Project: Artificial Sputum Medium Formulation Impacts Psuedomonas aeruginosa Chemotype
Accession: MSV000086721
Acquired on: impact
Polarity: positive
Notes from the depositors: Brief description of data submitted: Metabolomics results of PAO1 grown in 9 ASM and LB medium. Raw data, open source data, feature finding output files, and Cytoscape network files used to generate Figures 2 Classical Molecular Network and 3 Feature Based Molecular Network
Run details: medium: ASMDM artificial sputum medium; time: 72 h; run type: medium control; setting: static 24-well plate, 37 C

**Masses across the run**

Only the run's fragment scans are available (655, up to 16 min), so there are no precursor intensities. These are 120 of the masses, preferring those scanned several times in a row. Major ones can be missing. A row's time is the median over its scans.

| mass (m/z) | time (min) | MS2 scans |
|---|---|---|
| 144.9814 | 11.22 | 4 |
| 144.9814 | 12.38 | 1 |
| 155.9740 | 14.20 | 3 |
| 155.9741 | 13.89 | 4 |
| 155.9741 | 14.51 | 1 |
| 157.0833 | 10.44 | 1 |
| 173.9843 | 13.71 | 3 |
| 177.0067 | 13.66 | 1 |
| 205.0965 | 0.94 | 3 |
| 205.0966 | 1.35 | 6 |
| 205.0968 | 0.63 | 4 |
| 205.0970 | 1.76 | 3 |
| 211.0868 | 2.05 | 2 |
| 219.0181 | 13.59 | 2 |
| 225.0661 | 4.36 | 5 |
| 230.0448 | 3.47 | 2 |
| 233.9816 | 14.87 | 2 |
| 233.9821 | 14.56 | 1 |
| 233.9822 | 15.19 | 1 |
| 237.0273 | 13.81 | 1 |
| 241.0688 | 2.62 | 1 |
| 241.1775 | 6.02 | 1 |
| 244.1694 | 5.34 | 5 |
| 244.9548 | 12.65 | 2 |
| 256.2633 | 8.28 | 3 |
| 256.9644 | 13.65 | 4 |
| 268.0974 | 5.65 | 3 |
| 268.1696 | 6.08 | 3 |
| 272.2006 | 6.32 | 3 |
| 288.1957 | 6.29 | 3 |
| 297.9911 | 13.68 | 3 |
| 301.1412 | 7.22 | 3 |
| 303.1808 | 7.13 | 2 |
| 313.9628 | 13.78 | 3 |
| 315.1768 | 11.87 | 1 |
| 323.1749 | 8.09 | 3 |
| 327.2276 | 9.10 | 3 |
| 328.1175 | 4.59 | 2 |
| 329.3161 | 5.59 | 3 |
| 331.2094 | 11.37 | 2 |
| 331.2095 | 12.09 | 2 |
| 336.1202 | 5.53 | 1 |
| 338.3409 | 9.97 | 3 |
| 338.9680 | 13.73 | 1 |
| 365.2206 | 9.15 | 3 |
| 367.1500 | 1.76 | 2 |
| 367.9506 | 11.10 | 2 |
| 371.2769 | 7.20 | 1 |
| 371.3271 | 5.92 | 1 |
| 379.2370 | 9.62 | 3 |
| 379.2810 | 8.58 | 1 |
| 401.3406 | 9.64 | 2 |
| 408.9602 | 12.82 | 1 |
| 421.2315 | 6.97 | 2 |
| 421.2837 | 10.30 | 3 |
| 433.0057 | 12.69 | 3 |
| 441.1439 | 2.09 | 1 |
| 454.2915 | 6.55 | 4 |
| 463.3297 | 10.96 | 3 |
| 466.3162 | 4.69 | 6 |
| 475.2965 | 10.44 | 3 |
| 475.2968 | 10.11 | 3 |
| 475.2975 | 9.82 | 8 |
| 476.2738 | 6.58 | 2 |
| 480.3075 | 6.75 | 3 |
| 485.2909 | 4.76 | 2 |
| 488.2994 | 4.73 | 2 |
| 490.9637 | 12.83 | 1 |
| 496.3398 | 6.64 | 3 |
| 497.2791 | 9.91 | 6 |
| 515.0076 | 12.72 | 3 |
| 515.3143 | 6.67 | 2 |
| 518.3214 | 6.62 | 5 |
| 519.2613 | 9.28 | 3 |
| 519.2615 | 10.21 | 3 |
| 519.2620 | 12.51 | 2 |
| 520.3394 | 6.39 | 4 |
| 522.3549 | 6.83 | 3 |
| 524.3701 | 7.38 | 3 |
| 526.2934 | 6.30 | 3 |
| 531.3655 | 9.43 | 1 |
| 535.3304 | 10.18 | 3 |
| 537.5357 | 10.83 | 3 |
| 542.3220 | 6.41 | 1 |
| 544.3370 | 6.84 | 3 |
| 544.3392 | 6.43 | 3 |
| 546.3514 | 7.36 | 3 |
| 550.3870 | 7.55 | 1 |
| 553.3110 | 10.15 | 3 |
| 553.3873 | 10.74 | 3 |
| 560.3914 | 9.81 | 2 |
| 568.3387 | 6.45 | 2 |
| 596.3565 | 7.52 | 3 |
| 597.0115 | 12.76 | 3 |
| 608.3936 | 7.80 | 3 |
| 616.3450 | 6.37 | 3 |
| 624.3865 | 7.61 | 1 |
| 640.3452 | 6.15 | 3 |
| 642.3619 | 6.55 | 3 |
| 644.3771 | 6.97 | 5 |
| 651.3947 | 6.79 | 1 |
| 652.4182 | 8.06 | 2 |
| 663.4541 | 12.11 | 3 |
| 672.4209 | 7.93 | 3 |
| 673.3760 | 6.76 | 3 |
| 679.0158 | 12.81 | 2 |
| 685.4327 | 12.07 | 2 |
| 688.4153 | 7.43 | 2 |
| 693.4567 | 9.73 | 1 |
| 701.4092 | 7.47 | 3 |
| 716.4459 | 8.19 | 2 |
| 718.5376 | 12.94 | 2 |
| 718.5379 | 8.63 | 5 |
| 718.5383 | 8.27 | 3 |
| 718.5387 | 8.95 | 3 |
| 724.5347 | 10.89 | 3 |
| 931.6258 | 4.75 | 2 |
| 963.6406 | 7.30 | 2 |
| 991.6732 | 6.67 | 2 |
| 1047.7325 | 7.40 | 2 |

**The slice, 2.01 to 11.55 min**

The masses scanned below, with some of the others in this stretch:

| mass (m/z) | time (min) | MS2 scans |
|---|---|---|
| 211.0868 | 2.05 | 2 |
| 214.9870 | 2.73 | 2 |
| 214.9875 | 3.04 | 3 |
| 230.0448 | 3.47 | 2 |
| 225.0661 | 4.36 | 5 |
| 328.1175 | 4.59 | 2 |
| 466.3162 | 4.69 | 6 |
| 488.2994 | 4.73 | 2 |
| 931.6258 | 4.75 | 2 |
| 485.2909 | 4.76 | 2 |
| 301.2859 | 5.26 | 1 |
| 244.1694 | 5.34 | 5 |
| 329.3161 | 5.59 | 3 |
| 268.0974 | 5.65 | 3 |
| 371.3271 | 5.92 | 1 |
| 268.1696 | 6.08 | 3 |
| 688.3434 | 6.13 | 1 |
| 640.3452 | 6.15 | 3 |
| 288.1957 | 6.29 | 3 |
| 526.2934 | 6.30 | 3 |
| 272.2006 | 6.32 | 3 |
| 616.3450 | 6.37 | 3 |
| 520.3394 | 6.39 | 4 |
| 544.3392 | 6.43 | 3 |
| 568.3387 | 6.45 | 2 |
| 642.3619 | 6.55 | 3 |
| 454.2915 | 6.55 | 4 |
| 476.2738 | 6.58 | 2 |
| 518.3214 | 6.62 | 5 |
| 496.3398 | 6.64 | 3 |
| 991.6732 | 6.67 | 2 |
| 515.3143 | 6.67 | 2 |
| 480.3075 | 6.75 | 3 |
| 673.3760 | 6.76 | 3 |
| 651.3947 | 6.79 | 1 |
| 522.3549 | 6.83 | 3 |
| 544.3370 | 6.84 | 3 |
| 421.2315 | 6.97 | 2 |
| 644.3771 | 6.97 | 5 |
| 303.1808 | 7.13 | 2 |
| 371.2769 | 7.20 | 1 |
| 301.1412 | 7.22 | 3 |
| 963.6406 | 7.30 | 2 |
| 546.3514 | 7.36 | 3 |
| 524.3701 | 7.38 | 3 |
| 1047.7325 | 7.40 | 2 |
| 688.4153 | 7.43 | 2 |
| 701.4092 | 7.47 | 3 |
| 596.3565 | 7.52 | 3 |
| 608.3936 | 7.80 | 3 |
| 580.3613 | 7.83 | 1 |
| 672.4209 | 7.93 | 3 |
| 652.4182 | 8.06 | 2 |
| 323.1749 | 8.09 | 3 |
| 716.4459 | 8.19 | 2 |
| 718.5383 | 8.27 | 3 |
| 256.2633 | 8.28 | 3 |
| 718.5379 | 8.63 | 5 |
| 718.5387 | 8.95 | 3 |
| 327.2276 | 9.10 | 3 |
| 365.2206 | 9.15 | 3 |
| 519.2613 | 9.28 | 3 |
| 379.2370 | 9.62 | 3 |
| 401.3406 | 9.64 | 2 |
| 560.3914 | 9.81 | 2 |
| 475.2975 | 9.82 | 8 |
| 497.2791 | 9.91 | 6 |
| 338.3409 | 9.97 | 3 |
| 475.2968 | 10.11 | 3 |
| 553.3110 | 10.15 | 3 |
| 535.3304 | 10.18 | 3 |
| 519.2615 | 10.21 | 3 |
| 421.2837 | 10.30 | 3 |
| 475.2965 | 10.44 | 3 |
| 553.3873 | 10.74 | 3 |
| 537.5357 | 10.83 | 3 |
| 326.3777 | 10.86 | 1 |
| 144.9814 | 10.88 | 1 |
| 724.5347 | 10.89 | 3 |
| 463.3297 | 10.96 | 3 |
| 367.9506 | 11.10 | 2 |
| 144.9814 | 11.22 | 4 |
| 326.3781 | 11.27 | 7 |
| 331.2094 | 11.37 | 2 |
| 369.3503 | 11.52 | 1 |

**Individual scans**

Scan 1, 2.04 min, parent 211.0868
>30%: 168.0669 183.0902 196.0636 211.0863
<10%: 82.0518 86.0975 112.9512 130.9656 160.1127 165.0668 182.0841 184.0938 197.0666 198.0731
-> Likely formula C13H10N2O ([M+H]+, ion C13H11N2O+). A better scan would help confirm this.
Candidates, with the chance of each:
Pyocyanin, C[n+]1c2ccccc2nc2c([O-])cccc21 as [M+H]+ (0.25)
C[n+]1c2ccccc2nc2cc(O)ccc21 as [M]+ (0.05)
not listed (0.70)
Peak formulas, by exact mass:
211.0863 = C13H11N2O+ precursor
196.0636 = C12H8N2O+•
183.0902 = C12H11N2+ (CO lost)
168.0669 = C11H8N2+•

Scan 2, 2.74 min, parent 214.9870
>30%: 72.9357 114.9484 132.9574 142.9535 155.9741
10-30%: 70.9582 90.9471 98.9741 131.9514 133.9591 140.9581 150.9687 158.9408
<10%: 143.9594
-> Reads as inorganic or metal-containing ion.

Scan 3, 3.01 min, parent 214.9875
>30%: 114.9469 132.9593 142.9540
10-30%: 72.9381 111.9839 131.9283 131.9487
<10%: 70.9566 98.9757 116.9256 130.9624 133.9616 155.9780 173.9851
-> Reads as inorganic or metal-containing ion.

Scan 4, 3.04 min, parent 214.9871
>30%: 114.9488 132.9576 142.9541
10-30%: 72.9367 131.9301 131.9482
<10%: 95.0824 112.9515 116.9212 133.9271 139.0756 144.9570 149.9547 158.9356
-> Reads as inorganic or metal-containing ion.

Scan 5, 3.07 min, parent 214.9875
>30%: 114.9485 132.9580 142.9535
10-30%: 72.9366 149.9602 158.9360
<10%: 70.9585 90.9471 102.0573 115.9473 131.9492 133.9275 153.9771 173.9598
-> Reads as inorganic or metal-containing ion.

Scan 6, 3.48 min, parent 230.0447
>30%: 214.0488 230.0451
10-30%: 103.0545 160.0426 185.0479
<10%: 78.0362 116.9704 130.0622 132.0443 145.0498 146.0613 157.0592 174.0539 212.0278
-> Likely formula C12H7NO4 ([M+H]+, ion C12H8NO4+).

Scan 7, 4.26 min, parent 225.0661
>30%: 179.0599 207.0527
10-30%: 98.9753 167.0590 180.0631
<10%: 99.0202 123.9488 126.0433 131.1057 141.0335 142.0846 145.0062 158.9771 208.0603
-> Likely phenazine-1-carboxylic acid, O=C(O)c1cccc2nc3ccccc3nc12 (C13H8N2O2, [M+H]+). Class: Diazanaphthalenes. A better scan would help confirm this.
Candidates for C13H8N2O2 [M+H]+, with the chance of each:
phenazine-1-carboxylic acid, O=C(O)c1cccc2nc3ccccc3nc12 (0.87)
not listed (0.13)
Peak formulas, by exact mass:
179.0599 = C12H7N2+ (CH2O2 lost)
167.0590 = C11H7N2+ (C2H2O2 lost)

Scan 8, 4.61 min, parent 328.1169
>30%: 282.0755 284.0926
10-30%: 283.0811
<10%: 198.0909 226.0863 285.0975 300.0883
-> Composition C18H18NO5+; not identified further. A better scan would help confirm this.
Peak formulas, by exact mass:
282.0755 = C16H12NO4+ (C2H6O lost)
198.0909 = C13H12NO+ (C5H6O4 lost)

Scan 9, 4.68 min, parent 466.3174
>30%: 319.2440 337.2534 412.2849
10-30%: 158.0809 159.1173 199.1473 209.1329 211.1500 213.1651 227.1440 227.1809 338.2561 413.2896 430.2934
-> [M+H]+ of C26H43NO6; probably glycocholic acid, CC(CCC(=O)NCC(=O)O)C1CCC2C3C(O)CC4CC(O)CCC4(C)C3CC(O)C12C or a near isomer. Class: Steroids and steroid derivatives. A better scan would help confirm this.
Candidates for C26H43NO6 [M+H]+, with the chance of each:
glycocholic acid, CC(CCC(=O)NCC(=O)O)C1CCC2C3C(O)CC4CC(O)CCC4(C)C3CC(O)C12C (0.39)
CC(CCC(=O)NCC(=O)O)C1CCC2C3(O)CCC4CC(O)CCC4(C)C3CC(O)C12C (0.12)
CC(CCC(=O)NCC(=O)O)C1CCC2C3CC(O)C4CC(O)CCC4(C)C3CC(O)C12C (0.05)
CC(CCC(=O)NCC(=O)O)C1CCC2C3CC(O)C4(O)CC(O)CCC4(C)C3CCC12C (0.04)
not listed (0.40)
Peak formulas, by exact mass:
430.2934 = C26H40NO4+ (2 H2O lost)
412.2849 = C26H38NO3+ (3 H2O lost)
337.2534 = C24H33O+
209.1329 = C16H17+
199.1473 = C15H19+
159.1173 = C12H15+
158.0809 = C7H12NO3+

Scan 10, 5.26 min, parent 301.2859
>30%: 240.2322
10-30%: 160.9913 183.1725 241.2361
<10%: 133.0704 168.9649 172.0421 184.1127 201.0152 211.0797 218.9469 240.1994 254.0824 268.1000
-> Likely formula C17H36N2O2 ([M+H]+, ion C17H37N2O2+). A better scan would help confirm this.
Peak formulas, by exact mass:
240.2322 = C15H30NO+ (C2H7NO lost)
183.1725 = C12H23O+ (C5H14N2O lost)

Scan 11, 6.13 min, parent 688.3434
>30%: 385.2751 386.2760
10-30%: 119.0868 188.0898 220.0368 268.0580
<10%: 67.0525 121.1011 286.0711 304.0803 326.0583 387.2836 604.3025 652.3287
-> Tentative composition C33H55NO12P+.

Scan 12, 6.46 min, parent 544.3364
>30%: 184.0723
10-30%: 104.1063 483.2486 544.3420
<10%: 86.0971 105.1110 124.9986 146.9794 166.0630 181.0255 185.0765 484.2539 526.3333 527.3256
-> Likely the lipid LPC 20:4 (C28H50NO7P, [M+H]+).
Peak formulas, by exact mass:
184.0723 = C5H15NO4P+
124.9986 = C2H6O4P+
104.1063 = C5H14NO+
86.0971 = C5H12N+

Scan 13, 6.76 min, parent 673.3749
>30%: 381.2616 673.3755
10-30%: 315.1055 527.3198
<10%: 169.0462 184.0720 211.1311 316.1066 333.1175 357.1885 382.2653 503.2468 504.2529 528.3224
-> [M+Na]+ of C32H58O13; a weak lead is Rha-Rha-C10-C10, CCCCCCCC(CC(=O)O)OC(=O)CC(CCCCCCC)OC1OC(C)C(O)C(O)C1OC1OC(C)C(O)C(O)C1O or something close to it. Class: Fatty Acyls.
Peak formulas, by exact mass:
673.3755 = C32H58NaO13+ precursor
333.1175 = C14H21O9+
211.1311 = C12H19O3+
169.0462 = C6H10NaO4+

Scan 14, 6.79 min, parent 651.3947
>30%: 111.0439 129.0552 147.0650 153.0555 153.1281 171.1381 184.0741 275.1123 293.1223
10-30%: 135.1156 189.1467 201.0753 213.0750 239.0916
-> Appears at about the same time as scan 13, and the two masses fit one molecule, C32H58O13, as [M+Na]+ there and [M+H]+ here. Going by this scan only: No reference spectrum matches. No formula scored well.

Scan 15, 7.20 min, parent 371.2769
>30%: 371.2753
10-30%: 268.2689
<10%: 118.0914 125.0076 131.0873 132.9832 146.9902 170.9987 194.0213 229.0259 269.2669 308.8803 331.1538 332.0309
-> Tentative composition C19H40NaO5+. This ion alone may not settle the call.

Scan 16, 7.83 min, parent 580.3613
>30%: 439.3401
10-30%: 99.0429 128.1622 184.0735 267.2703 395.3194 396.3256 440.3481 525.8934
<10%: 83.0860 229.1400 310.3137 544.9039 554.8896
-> Tentative composition C28H55NO9P+. Class: Glycerophospholipids. A better scan would help confirm this.
Peak formulas, by exact mass:
440.3481 = C22H51NO5P+ (C6H4O4 lost)
439.3401 = C26H47O5+ (C2H8NO4P lost)
396.3256 = C27H42NO+
184.0735 = C5H15NO4P+
99.0429 = C5H7O2+
83.0860 = C6H11+

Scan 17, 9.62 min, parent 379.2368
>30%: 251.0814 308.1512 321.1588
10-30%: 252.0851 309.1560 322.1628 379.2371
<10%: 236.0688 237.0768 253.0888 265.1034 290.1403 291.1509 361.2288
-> [M+H]+ of C24H30N2O2; best candidate, uncertain: 1,4-bis(pentylamino)anthracene-9,10-dione, CCCCCNc1ccc(NCCCCC)c2c1C(=O)c1ccccc1C2=O. Class: Anthracenes.
Candidates for C24H30N2O2 [M+H]+, with the chance of each:
1,4-bis(pentylamino)anthracene-9,10-dione, CCCCCNc1ccc(NCCCCC)c2c1C(=O)c1ccccc1C2=O (0.50)
1,4-bis(3-methylbutylamino)anthracene-9,10-dione, CC(C)CCNc1ccc(NCCC(C)C)c2c1C(=O)c1ccccc1C2=O (0.10)
not listed (0.40)
Peak formulas, by exact mass:
379.2371 = C24H31N2O2+ precursor
321.1588 = C20H21N2O2+ (C4H10 lost)
308.1512 = C19H20N2O2+•
251.0814 = C15H11N2O2+ (C9H20 lost)

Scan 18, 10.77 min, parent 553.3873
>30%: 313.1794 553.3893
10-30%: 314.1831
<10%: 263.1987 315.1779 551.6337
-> Likely formula C30H58O5S ([M+Na]+, ion C30H58NaO5S+).
Candidates for C30H58O5S [M+Na]+, with the chance of each:
Didodecyl 3,3'-sulphinylbispropionate, CCCCCCCCCCCCOC(=O)CC[S+]([O-])CCC(=O)OCCCCCCCCCCCC (0.37)
not listed (0.63)
Peak formulas, by exact mass:
553.3893 = C30H58NaO5S+ precursor
313.1794 = C15H30NaO3S+

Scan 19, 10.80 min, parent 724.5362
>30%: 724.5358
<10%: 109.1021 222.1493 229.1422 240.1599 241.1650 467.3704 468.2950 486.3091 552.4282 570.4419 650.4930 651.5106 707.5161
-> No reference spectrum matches. No formula scored well.

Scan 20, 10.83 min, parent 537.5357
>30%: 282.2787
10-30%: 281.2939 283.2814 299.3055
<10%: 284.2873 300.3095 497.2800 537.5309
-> [M+H]+ of C34H68N2O2; a weak lead is N-[2-(hexadecanoylamino)ethyl]hexadecanamide, CCCCCCCCCCCCCCCC(=O)NCCNC(=O)CCCCCCCCCCCCCCC or something close to it. Class: Fatty Acyls.
Peak formulas, by exact mass:
537.5309 = C34H69N2O2+ precursor
299.3055 = C18H39N2O+
282.2787 = C18H36NO+
281.2939 = C18H37N2+

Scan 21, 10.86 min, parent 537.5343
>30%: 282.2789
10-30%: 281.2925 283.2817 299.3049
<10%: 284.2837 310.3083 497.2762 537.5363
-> [M+H]+ of C34H68N2O2; a weak lead is N-[2-(hexadecanoylamino)ethyl]hexadecanamide, CCCCCCCCCCCCCCCC(=O)NCCNC(=O)CCCCCCCCCCCCCCC or something close to it. Class: Fatty Acyls.
Peak formulas, by exact mass:
537.5363 = C34H69N2O2+ precursor
310.3083 = C20H40NO+
299.3049 = C18H39N2O+
282.2789 = C18H36NO+
281.2925 = C18H37N2+

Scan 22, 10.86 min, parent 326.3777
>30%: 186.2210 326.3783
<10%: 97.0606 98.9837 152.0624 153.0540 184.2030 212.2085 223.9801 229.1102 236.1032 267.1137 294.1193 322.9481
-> [M]+ of C22H48N; probably Didecyl-dimethylammonium, CCCCCCCCCC[N+](C)(C)CCCCCCCCCC or a near isomer.

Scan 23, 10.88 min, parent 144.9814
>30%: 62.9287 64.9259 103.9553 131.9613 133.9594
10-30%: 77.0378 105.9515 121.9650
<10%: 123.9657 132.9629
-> Reads as inorganic or metal-containing ion.

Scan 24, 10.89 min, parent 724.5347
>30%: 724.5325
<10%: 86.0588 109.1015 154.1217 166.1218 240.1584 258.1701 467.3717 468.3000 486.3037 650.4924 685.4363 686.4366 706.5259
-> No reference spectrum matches. No formula scored well. Precursor loses H2O to 706.5259.

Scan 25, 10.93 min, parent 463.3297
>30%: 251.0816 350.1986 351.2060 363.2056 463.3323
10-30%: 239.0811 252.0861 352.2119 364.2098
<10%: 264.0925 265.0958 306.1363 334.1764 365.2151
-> Likely formula C30H42N2O2 ([M+H]+, ion C30H43N2O2+). Class: Anthracenes.
Candidates for C30H42N2O2 [M+H]+, with the chance of each:
1,4-bis(2-ethylhexylamino)anthracene-9,10-dione, CCCCC(CC)CNc1ccc(NCC(CC)CCCC)c2c1C(=O)c1ccccc1C2=O (0.18)
1,4-bis(octylamino)anthracene-9,10-dione, CCCCCCCCNc1ccc(NCCCCCCCC)c2c1C(=O)c1ccccc1C2=O (0.15)
not listed (0.67)
Peak formulas, by exact mass:
463.3323 = C30H43N2O2+ precursor
363.2056 = C23H27N2O2+ (C7H16 lost)
351.2060 = C22H27N2O2+ (C8H16 lost)
350.1986 = C22H26N2O2+•
251.0816 = C15H11N2O2+
239.0811 = C14H11N2O2+

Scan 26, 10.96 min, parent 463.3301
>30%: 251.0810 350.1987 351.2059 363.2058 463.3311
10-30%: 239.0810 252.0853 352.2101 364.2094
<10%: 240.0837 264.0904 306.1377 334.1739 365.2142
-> [M+H]+ of C30H42N2O2; a weak lead is 1,4-bis(octylamino)anthracene-9,10-dione, CCCCCCCCNc1ccc(NCCCCCCCC)c2c1C(=O)c1ccccc1C2=O or something close to it. Class: Anthracenes.
Candidates for C30H42N2O2 [M+H]+, with the chance of each:
1,4-bis(octylamino)anthracene-9,10-dione, CCCCCCCCNc1ccc(NCCCCCCCC)c2c1C(=O)c1ccccc1C2=O (0.26)
1,4-bis(2-ethylhexylamino)anthracene-9,10-dione, CCCCC(CC)CNc1ccc(NCC(CC)CCCC)c2c1C(=O)c1ccccc1C2=O (0.26)
not listed (0.48)
Peak formulas, by exact mass:
463.3311 = C30H43N2O2+ precursor
363.2058 = C23H27N2O2+ (C7H16 lost)
351.2059 = C22H27N2O2+ (C8H16 lost)
350.1987 = C22H26N2O2+•
251.0810 = C15H11N2O2+
239.0810 = C14H11N2O2+

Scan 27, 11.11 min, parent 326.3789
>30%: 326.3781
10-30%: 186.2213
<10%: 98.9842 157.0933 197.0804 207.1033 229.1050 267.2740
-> [M]+ of C22H48N; a weak lead is Didecyl-dimethylammonium, CCCCCCCCCC[N+](C)(C)CCCCCCCCCC or something close to it. Class: Organonitrogen compounds.
Peak formulas, by exact mass:
326.3781 = C22H48N+ precursor
186.2213 = C12H28N+ (C10H20 lost)

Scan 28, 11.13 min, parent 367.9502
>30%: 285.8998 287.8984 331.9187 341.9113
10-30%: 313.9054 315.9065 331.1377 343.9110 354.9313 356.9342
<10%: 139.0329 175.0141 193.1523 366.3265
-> Reads as inorganic or metal-containing ion.

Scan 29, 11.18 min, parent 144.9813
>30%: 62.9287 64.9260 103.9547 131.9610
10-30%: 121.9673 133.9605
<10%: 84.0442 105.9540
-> Reads as inorganic or metal-containing ion.

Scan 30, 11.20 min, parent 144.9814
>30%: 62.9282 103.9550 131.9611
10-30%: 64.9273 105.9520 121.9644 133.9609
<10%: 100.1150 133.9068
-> Reads as inorganic or metal-containing ion.

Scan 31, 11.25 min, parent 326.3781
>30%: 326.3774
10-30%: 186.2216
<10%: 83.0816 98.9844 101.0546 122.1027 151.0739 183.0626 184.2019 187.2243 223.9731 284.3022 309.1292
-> Composition C22H48N+; not identified further. A better scan would help confirm this.

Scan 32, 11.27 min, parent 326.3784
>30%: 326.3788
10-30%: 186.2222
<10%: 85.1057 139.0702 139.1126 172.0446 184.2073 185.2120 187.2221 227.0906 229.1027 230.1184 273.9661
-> Composition C22H48N+; not identified further. A better scan would help confirm this.

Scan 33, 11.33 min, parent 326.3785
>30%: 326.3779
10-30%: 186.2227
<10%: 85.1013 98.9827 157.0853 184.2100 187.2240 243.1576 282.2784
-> Composition C22H48N+; not identified further. A better scan would help confirm this.

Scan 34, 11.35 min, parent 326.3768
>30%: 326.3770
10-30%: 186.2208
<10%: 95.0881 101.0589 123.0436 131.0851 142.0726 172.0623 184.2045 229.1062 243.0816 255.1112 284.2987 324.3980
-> [M]+ of C22H48N; probably Didecyl-dimethylammonium, CCCCCCCCCC[N+](C)(C)CCCCCCCCCC or a near isomer. Class: Organonitrogen compounds.
Candidates for C22H48N [M]+, with the chance of each:
Didecyl-dimethylammonium, CCCCCCCCCC[N+](C)(C)CCCCCCCCCC (0.34)
not listed (0.66)
Peak formulas, by exact mass:
326.3770 = C22H48N+ precursor
186.2208 = C12H28N+ (C10H20 lost)
184.2045 = C12H26N+ (C10H22 lost)

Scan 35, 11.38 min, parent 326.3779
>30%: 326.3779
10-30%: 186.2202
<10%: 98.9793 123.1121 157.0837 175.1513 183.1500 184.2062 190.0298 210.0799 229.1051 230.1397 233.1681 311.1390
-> [M]+ of C22H48N; a weak lead is Didecyl-dimethylammonium, CCCCCCCCCC[N+](C)(C)CCCCCCCCCC or something close to it. Class: Organonitrogen compounds.
Candidates for C22H48N [M]+, with the chance of each:
Didecyl-dimethylammonium, CCCCCCCCCC[N+](C)(C)CCCCCCCCCC (0.34)
not listed (0.66)
Peak formulas, by exact mass:
326.3779 = C22H48N+ precursor
186.2202 = C12H28N+ (C10H20 lost)
184.2062 = C12H26N+ (C10H22 lost)

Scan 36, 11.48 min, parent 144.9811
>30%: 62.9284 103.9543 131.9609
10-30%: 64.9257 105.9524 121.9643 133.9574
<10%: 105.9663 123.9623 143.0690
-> Reads as inorganic or metal-containing ion.

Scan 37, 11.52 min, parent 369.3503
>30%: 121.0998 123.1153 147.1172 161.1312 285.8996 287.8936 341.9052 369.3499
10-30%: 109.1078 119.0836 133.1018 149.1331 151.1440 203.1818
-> Tentative composition C27H45+.

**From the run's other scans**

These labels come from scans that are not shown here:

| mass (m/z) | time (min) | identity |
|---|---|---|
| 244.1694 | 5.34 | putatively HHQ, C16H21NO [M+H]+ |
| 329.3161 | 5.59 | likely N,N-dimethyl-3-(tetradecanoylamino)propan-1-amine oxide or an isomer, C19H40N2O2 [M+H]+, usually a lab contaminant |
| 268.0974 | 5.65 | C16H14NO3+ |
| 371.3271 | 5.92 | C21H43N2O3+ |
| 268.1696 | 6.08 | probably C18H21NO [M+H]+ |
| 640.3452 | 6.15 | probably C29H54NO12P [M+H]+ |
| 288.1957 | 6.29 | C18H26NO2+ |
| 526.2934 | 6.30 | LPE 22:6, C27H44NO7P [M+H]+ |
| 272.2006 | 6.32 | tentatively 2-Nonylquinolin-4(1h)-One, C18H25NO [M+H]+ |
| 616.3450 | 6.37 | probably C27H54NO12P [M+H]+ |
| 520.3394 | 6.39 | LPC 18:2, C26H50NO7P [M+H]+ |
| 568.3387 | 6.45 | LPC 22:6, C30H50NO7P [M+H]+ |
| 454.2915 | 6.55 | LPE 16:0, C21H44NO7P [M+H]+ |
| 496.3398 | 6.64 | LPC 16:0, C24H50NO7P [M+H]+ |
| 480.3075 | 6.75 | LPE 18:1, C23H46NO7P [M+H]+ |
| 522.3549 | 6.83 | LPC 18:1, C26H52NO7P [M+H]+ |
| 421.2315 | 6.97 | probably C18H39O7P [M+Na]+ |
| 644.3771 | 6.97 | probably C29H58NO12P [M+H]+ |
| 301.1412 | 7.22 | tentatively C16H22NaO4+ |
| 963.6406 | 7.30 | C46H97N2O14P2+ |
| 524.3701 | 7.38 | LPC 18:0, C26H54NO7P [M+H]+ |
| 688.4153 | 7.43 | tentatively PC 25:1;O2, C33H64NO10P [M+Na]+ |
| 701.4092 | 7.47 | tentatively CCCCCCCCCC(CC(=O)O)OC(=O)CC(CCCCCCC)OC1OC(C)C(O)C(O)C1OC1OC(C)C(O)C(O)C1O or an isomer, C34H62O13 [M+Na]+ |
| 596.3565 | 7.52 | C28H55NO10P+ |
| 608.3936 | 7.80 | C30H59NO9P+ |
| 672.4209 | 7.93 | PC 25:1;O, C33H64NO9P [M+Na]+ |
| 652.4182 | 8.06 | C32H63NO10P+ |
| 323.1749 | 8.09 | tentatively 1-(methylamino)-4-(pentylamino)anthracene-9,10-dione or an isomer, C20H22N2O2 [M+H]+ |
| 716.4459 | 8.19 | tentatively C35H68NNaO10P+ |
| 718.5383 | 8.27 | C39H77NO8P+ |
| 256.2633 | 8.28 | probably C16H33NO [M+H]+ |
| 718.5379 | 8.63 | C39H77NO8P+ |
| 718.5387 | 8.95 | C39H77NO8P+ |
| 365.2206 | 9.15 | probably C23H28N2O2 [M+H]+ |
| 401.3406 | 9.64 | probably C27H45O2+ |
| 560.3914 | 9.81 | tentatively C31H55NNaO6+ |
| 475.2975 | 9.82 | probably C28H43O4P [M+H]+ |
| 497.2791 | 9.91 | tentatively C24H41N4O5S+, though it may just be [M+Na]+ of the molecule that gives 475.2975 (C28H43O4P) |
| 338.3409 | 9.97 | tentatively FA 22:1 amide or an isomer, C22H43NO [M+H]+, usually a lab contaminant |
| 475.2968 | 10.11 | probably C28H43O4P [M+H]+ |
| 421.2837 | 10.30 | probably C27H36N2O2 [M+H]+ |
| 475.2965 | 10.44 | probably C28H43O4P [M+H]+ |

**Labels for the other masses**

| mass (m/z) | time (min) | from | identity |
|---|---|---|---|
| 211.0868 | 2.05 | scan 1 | probably C13H10N2O [M+H]+ |
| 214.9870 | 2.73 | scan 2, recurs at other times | probably an inorganic or metal-containing ion (perhaps background, or a peak's tail) |
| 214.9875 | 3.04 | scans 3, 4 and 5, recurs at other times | probably an inorganic or metal-containing ion (perhaps background, or a peak's tail) |
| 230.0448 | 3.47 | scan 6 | probably C12H7NO4 [M+H]+ |
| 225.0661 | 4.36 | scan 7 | likely phenazine-1-carboxylic acid, C13H8N2O2 [M+H]+ |
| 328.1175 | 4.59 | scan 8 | probably C18H18NO5+ |
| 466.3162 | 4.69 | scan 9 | likely glycocholic acid or an isomer, C26H43NO6 [M+H]+ |
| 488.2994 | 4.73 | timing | probably [M+Na]+ of the molecule that gives 466.3162 (likely glycocholic acid or an isomer) |
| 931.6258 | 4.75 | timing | probably [2M+H]+ of the molecule that gives 466.3162 (likely glycocholic acid or an isomer) |
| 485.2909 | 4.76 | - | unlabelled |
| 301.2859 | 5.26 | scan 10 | probably C17H36N2O2 [M+H]+ |
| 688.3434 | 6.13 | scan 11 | tentatively C33H55NO12P+ |
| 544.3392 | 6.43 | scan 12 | likely LPC 20:4, C28H50NO7P [M+H]+ |
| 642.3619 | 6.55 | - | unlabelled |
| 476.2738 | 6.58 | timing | probably [M+Na]+ of the molecule that gives 454.2915 (LPE 16:0) |
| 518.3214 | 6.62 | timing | probably [M+Na]+ of the molecule that gives 496.3398 (LPC 16:0) |
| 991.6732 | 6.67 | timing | probably [2M+H]+ of the molecule that gives 496.3398 (LPC 16:0) |
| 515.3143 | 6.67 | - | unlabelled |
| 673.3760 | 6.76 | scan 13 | tentatively Rha-Rha-C10-C10 or an isomer, C32H58O13 [M+Na]+ |
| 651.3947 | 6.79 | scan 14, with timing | probably [M+H]+ of the molecule that gives 673.3760 (tentatively Rha-Rha-C10-C10 or an isomer) |
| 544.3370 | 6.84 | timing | probably [M+Na]+ of the molecule that gives 522.3549 (LPC 18:1) |
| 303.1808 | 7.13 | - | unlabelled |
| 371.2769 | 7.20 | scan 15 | tentatively C19H40NaO5+ |
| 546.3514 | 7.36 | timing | probably [M+Na]+ of the molecule that gives 524.3701 (LPC 18:0) |
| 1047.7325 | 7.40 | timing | probably [2M+H]+ of the molecule that gives 524.3701 (LPC 18:0) |
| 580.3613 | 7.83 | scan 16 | tentatively C28H55NO9P+ |
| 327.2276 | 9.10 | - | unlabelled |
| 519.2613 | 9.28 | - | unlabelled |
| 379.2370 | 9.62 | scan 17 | tentatively 1,4-bis(pentylamino)anthracene-9,10-dione, C24H30N2O2 [M+H]+, usually a lab contaminant |
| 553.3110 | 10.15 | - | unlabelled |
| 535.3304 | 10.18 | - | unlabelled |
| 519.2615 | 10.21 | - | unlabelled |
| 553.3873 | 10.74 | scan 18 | probably C30H58O5S [M+Na]+ |
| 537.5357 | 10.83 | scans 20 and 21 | tentatively N-[2-(hexadecanoylamino)ethyl]hexadecanamide or an isomer, C34H68N2O2 [M+H]+, usually a lab contaminant |
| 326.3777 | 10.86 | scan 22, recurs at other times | likely Didecyl-dimethylammonium or an isomer, C22H48N [M]+, usually a lab contaminant (perhaps background, or a peak's tail) |
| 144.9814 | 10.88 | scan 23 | probably an inorganic or metal-containing ion |
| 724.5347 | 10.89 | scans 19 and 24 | unlabelled |
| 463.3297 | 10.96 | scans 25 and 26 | tentatively 1,4-bis(octylamino)anthracene-9,10-dione or an isomer, C30H42N2O2 [M+H]+, usually a lab contaminant |
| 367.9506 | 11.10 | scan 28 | probably an inorganic or metal-containing ion |
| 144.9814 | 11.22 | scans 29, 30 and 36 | probably an inorganic or metal-containing ion |
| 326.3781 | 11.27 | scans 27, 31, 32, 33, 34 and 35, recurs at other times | likely Didecyl-dimethylammonium or an isomer, C22H48N [M]+, usually a lab contaminant (perhaps background, or a peak's tail) |
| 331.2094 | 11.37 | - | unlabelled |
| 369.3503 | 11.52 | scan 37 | tentatively C27H45+ |

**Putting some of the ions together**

- At 4.69 min, 3 masses probably come from one molecule, likely glycocholic acid or an isomer (C26H43NO6): 466.3162 [M+H]+, 488.2994 [M+Na]+ and 931.6258 [2M+H]+.
- At 6.55 min, 2 masses probably come from one molecule, LPE 16:0 (C21H44NO7P): 454.2915 [M+H]+ and 476.2738 [M+Na]+.
- At 6.64 min, 3 masses probably come from one molecule, LPC 16:0 (C24H50NO7P): 496.3398 [M+H]+, 518.3214 [M+Na]+ and 991.6732 [2M+H]+.
- At 6.76 min, 2 masses probably come from one molecule, tentatively Rha-Rha-C10-C10 or an isomer (C32H58O13): 673.3760 [M+Na]+ and 651.3947 [M+H]+.
- At 6.83 min, 2 masses probably come from one molecule, LPC 18:1 (C26H52NO7P): 522.3549 [M+H]+ and 544.3370 [M+Na]+.
- At 7.38 min, 3 masses probably come from one molecule, LPC 18:0 (C26H54NO7P): 524.3701 [M+H]+, 546.3514 [M+Na]+ and 1047.7325 [2M+H]+.